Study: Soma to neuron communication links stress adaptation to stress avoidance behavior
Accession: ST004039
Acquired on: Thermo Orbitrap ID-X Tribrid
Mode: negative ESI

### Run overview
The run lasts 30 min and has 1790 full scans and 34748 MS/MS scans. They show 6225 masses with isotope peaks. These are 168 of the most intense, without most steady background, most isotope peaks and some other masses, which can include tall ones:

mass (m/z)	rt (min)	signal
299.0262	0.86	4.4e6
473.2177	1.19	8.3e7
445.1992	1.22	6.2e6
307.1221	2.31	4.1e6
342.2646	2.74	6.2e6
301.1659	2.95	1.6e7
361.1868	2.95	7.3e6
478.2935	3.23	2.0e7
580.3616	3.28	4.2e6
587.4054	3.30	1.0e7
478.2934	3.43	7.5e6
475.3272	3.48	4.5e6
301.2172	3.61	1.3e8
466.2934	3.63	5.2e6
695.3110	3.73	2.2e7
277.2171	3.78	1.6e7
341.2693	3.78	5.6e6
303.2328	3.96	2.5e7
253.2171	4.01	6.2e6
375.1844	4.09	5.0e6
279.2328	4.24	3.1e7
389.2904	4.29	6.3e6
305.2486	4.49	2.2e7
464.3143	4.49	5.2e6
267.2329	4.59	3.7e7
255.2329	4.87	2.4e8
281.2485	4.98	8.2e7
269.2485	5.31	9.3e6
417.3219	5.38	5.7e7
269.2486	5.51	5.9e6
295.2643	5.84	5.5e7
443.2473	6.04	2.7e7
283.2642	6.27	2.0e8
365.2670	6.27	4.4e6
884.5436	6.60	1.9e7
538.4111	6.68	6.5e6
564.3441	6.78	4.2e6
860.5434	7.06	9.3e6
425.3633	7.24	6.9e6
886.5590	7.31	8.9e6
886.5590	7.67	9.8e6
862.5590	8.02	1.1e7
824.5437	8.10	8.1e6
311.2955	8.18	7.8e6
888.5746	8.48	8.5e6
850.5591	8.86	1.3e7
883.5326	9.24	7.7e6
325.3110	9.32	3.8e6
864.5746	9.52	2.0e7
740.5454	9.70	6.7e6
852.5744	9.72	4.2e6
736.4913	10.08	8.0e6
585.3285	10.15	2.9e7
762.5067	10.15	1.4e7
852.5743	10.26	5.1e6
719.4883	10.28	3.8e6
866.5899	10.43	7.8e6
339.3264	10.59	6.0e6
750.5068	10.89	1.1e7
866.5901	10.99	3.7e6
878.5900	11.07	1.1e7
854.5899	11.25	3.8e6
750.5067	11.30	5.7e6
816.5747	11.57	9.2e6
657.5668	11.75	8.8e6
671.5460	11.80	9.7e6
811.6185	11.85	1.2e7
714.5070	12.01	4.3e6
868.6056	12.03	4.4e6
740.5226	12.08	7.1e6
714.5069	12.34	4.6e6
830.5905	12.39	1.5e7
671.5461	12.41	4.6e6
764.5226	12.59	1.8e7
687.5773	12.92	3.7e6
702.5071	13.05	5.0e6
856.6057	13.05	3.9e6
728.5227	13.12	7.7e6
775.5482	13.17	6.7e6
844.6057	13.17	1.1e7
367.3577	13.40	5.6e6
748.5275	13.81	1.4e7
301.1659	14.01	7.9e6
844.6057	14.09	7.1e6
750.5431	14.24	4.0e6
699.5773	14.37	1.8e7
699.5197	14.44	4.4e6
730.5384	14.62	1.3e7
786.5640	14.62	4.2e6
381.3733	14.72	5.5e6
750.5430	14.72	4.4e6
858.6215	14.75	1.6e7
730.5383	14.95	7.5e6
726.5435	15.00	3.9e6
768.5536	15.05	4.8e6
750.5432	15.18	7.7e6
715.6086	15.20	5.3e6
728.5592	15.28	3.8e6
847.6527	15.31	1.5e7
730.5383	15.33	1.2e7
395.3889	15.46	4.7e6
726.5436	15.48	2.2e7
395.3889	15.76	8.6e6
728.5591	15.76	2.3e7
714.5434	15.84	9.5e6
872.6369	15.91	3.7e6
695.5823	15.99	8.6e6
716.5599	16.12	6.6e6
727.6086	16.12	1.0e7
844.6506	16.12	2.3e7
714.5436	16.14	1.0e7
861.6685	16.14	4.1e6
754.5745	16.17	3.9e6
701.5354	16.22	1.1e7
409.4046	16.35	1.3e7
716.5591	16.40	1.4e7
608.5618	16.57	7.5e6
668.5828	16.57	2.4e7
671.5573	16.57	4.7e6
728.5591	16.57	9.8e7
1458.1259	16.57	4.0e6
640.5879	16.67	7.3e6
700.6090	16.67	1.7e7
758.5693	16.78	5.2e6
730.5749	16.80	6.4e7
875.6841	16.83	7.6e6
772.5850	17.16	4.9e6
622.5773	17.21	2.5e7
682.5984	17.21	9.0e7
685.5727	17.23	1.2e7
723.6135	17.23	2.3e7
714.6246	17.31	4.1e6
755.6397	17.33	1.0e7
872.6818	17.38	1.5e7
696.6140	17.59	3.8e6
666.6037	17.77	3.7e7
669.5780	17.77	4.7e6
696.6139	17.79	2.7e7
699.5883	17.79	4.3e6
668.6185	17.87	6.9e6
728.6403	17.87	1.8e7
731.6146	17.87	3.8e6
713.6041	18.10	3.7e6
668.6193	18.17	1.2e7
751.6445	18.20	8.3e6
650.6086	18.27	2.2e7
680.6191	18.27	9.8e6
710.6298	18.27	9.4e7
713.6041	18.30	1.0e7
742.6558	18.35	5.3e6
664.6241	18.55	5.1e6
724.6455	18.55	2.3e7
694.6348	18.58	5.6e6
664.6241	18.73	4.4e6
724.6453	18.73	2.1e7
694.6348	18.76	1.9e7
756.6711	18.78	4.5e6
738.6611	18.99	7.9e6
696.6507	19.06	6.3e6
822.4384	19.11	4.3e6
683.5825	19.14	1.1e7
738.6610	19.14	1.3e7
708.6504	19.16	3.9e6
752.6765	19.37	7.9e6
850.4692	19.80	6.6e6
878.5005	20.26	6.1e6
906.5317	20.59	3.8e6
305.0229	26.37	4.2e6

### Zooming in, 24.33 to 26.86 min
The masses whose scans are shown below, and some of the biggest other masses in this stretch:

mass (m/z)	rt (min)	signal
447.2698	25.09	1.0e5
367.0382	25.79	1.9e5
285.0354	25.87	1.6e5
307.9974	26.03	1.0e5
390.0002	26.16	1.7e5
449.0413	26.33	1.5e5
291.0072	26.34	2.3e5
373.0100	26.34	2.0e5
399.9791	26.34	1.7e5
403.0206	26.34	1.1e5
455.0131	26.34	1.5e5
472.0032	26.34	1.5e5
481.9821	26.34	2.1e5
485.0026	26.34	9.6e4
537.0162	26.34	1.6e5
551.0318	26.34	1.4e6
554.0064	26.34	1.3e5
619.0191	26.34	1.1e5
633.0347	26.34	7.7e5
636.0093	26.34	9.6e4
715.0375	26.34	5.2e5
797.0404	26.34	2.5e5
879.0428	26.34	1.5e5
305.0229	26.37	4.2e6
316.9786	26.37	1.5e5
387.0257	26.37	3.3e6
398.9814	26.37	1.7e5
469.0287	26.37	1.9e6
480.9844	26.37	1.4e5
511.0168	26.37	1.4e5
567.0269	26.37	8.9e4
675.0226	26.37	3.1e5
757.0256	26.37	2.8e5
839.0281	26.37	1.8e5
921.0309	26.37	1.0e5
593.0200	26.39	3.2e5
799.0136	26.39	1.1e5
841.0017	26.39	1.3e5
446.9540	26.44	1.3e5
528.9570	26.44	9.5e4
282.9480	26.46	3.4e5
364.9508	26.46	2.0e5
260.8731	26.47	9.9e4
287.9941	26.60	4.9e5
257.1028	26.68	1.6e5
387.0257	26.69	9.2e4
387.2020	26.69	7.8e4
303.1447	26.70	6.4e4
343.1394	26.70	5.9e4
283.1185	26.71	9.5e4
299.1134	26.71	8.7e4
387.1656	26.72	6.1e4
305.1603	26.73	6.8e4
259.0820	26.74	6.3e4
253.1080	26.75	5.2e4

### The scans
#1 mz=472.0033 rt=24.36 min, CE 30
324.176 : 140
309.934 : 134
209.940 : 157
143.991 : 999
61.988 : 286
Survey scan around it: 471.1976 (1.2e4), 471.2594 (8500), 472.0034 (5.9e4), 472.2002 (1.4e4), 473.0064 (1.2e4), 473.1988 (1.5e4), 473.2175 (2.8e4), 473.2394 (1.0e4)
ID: Probably not a sample metabolite as such: salt cluster ion, C10H15NO13Na5-. This scan alone may not settle the call.

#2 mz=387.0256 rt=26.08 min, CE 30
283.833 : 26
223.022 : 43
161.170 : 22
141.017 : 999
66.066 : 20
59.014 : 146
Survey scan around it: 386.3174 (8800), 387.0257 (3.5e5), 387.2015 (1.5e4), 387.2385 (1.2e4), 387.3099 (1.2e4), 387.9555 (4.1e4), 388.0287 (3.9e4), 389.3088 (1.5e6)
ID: Probably not a sample metabolite as such: salt cluster ion, C10H15O10Na4-.

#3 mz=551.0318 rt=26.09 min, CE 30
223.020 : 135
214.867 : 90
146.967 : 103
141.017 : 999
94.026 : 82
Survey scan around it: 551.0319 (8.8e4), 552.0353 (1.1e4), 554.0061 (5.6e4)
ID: Probably not a sample metabolite as such: salt cluster ion, C14H21O14Na6-. This scan alone may not settle the call.

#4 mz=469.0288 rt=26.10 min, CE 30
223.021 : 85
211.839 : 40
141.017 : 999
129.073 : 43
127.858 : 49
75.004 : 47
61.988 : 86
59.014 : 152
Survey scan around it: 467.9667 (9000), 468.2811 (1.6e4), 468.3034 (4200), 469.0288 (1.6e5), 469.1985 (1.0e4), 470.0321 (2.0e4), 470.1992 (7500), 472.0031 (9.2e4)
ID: Probably not a sample metabolite as such: salt cluster ion, C12H18O12Na5-.

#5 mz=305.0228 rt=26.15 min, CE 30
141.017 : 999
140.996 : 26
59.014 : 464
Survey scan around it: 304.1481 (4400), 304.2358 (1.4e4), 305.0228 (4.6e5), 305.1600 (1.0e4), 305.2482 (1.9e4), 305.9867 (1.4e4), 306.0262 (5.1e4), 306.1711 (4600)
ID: Probably not a sample metabolite as such: salt cluster ion, C8H12O8Na3-. This scan alone may not settle the call.

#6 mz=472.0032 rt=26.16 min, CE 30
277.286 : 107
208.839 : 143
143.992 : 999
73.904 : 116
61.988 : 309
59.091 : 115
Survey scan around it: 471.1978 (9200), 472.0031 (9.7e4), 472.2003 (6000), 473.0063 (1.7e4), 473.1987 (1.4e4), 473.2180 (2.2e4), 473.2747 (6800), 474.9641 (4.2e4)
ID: Ranked ion formulas (unconfirmed): C13H14NO16S-, score 0.24. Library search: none.

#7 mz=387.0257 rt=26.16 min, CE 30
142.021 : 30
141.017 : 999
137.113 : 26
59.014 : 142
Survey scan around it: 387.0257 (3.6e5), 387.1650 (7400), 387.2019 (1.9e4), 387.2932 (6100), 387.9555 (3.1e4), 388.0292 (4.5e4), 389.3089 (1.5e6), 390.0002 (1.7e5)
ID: Probably not a sample metabolite as such: salt cluster ion, C10H15O10Na4-. This scan alone may not settle the call.

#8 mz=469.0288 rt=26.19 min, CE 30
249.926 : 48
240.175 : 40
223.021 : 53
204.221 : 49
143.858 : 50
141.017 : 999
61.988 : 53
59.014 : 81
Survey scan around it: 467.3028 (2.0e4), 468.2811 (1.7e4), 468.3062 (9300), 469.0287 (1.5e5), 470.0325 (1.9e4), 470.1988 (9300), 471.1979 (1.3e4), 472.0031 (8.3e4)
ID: Probably not a sample metabolite as such: salt cluster ion, C12H18O12Na5-.

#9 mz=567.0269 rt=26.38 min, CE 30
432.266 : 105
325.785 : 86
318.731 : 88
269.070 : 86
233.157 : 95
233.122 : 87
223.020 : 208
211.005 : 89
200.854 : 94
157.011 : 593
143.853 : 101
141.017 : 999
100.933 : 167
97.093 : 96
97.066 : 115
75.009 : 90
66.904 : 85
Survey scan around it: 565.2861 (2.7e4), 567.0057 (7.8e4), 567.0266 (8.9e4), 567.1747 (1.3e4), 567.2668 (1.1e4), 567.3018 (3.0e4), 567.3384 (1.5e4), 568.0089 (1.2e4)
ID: No confident formula. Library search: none. The spectrum may be mixed.

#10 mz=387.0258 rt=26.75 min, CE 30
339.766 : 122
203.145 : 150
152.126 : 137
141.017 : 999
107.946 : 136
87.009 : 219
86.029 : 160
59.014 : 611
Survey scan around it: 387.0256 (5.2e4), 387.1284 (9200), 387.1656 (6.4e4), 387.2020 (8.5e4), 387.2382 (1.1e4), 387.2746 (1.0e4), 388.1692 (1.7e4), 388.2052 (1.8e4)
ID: Probably not a sample metabolite as such: salt cluster ion, C10H15O10Na4-. The spectrum may be mixed.

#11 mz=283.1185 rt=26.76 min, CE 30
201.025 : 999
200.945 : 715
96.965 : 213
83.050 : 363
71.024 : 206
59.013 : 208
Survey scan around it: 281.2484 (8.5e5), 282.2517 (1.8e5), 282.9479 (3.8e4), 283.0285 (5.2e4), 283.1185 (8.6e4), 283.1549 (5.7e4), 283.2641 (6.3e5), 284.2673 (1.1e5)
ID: Best ion formula, uncertain: C14H19O6-. This ion alone may not settle the call. The spectrum may be mixed.

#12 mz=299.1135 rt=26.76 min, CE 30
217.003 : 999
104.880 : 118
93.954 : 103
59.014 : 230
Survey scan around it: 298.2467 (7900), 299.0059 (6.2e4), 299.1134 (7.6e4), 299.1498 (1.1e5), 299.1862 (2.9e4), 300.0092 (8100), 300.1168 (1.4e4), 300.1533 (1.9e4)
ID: Best ion formula, uncertain: C14H19O7-. May be an in-source fragment. Some main peaks are unassigned, so the spectrum may be mixed. The spectrum may be mixed.

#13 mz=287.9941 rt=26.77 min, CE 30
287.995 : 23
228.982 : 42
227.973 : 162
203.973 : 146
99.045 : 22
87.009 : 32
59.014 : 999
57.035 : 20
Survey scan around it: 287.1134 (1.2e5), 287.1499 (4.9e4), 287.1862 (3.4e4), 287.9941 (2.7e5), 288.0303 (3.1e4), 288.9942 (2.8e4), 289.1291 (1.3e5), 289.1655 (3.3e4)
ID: Precursor loses C2H4O2 to 227.973. Ranked ion formulas (unconfirmed): C8H8N3O5P2-, score 0.58; C6H11NO8PS-, score 0.35. The first would be C8H9N3O5P2 as [M-H]-. Assuming C8H8N3O5P2-: fragments: 227.973 C6H4N3O3P2-, 203.973 C4H4N3O3P2-, 59.014 C2H3O2-. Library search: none.

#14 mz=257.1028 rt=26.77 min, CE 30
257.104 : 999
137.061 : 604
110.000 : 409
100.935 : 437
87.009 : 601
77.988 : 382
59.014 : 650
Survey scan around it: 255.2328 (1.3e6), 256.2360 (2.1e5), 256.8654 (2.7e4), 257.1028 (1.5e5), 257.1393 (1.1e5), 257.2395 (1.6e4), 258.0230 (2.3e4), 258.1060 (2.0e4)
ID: Best ion formula, uncertain: C12H17O6-. The spectrum may be mixed.

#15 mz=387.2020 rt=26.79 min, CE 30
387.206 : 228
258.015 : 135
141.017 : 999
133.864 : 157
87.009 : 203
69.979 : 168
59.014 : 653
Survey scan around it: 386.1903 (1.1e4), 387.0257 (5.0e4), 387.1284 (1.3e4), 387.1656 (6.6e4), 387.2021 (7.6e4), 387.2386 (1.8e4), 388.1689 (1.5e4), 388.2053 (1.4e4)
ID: Best ion formula, uncertain: C19H31O8-. This scan alone may not settle the call. Some main peaks are unassigned, so the spectrum may be mixed. The spectrum may be mixed.

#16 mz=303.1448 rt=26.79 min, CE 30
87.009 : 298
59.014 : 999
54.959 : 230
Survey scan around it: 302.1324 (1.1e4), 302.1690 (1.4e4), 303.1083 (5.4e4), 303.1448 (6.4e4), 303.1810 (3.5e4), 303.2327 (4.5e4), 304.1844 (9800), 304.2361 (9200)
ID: Assigned product ions: 87.009 C3H3O3-, 59.014 C2H3O2-. Best ion formula, uncertain: C14H23O7-. The spectrum may be mixed.

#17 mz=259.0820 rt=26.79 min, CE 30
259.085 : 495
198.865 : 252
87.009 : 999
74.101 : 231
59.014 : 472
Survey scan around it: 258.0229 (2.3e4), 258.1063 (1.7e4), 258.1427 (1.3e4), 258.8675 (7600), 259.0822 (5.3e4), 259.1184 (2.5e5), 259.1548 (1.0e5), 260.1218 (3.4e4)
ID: C11H15O7-; most likely C11H16O7 as [M-H]-. No structure assigned. The spectrum may be mixed.
Ranked candidates for C11H16O7 [M-H]-:
- CC(=O)OC1C(C)OC(O)(C(C)=O)C1(O)C(C)=O 0.09
- CC(=O)C1(O)OC(C)C(O)(C(C)=O)C1(O)C(C)=O 0.07
- CCCCC(=O)OCC(O)C1OC(=O)C(O)=C1O 0.04
- not listed 0.80

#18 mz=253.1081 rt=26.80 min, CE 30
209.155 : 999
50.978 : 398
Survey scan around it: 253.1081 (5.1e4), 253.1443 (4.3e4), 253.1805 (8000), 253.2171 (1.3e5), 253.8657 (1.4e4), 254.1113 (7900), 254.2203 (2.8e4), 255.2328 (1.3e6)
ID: Best ion formula, uncertain: C13H17O5-. This ion alone may not settle the call. The spectrum may be mixed.

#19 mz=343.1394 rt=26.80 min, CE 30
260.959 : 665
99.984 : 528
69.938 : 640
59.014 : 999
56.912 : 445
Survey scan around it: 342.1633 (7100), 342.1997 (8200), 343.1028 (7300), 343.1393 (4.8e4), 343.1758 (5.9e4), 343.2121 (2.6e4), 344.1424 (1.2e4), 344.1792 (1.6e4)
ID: Best ion formula, uncertain: C16H23O8-. This scan alone may not settle the call. Some main peaks are unassigned, so the spectrum may be mixed. The spectrum may be mixed.

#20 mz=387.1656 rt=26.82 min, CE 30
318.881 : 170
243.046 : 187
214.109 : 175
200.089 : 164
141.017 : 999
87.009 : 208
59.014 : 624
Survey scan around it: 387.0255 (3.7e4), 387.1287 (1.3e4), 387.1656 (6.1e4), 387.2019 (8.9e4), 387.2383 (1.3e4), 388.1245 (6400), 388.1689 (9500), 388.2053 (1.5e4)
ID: Best ion formula, uncertain: C18H27O9-. This scan alone may not settle the call. Some main peaks are unassigned, so the spectrum may be mixed. The spectrum may be mixed.

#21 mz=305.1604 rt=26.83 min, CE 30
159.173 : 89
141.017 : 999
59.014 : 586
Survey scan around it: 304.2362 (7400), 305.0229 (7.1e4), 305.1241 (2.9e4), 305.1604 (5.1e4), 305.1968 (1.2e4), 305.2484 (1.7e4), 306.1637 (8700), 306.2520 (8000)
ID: The ion is C14H25O7-. This ion alone may not settle the call. Some main peaks are unassigned, so the spectrum may be mixed. The spectrum may be mixed.

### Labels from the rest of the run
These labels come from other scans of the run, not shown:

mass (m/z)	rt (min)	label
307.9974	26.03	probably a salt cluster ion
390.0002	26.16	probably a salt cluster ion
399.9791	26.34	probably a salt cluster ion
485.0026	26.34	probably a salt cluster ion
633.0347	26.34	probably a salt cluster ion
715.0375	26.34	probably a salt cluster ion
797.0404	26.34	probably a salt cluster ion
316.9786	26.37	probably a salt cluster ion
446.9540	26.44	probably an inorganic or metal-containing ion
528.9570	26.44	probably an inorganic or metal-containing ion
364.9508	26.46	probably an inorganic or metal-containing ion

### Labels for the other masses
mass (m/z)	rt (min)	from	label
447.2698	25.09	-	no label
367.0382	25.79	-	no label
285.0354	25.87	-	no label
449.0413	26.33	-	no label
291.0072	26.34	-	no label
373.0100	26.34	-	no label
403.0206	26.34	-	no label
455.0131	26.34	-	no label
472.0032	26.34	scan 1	probably a salt cluster ion
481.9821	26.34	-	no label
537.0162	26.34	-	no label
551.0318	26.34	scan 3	probably a salt cluster ion
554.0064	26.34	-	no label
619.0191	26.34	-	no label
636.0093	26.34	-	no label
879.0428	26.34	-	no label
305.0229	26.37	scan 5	probably a salt cluster ion
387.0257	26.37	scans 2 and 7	probably a salt cluster ion
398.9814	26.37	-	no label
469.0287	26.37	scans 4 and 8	probably a salt cluster ion
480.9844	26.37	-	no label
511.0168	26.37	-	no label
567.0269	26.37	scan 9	no label
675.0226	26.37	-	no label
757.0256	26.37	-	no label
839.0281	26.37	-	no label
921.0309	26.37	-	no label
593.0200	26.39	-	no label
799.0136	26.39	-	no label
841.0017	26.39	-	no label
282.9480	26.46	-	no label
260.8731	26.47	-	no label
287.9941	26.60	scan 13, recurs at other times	no label (perhaps background, or a peak's tail)
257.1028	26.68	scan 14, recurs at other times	tentatively C12H17O6- (the spectrum may be mixed) (perhaps background, or a peak's tail)
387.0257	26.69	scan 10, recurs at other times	probably a salt cluster ion (perhaps background, or a peak's tail)
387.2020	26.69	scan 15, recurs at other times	tentatively C19H31O8- (the spectrum may be mixed) (perhaps background, or a peak's tail)
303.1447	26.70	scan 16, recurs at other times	tentatively C14H23O7- (the spectrum may be mixed) (perhaps background, or a peak's tail)
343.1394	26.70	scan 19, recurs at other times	tentatively C16H23O8- (the spectrum may be mixed) (perhaps background, or a peak's tail)
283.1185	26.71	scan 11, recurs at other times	tentatively C14H19O6- (the spectrum may be mixed) (perhaps background, or a peak's tail)
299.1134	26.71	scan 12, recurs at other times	tentatively C14H19O7- (the spectrum may be mixed) (perhaps background, or a peak's tail)
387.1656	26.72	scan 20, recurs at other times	tentatively C18H27O9- (the spectrum may be mixed) (perhaps background, or a peak's tail)
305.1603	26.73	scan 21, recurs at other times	probably C14H25O7- (the spectrum may be mixed) (perhaps background, or a peak's tail)
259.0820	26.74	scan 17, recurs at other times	probably C11H16O7 [M-H]- (the spectrum may be mixed) (perhaps background, or a peak's tail)
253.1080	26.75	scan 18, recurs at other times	tentatively C13H17O5- (the spectrum may be mixed) (perhaps background, or a peak's tail)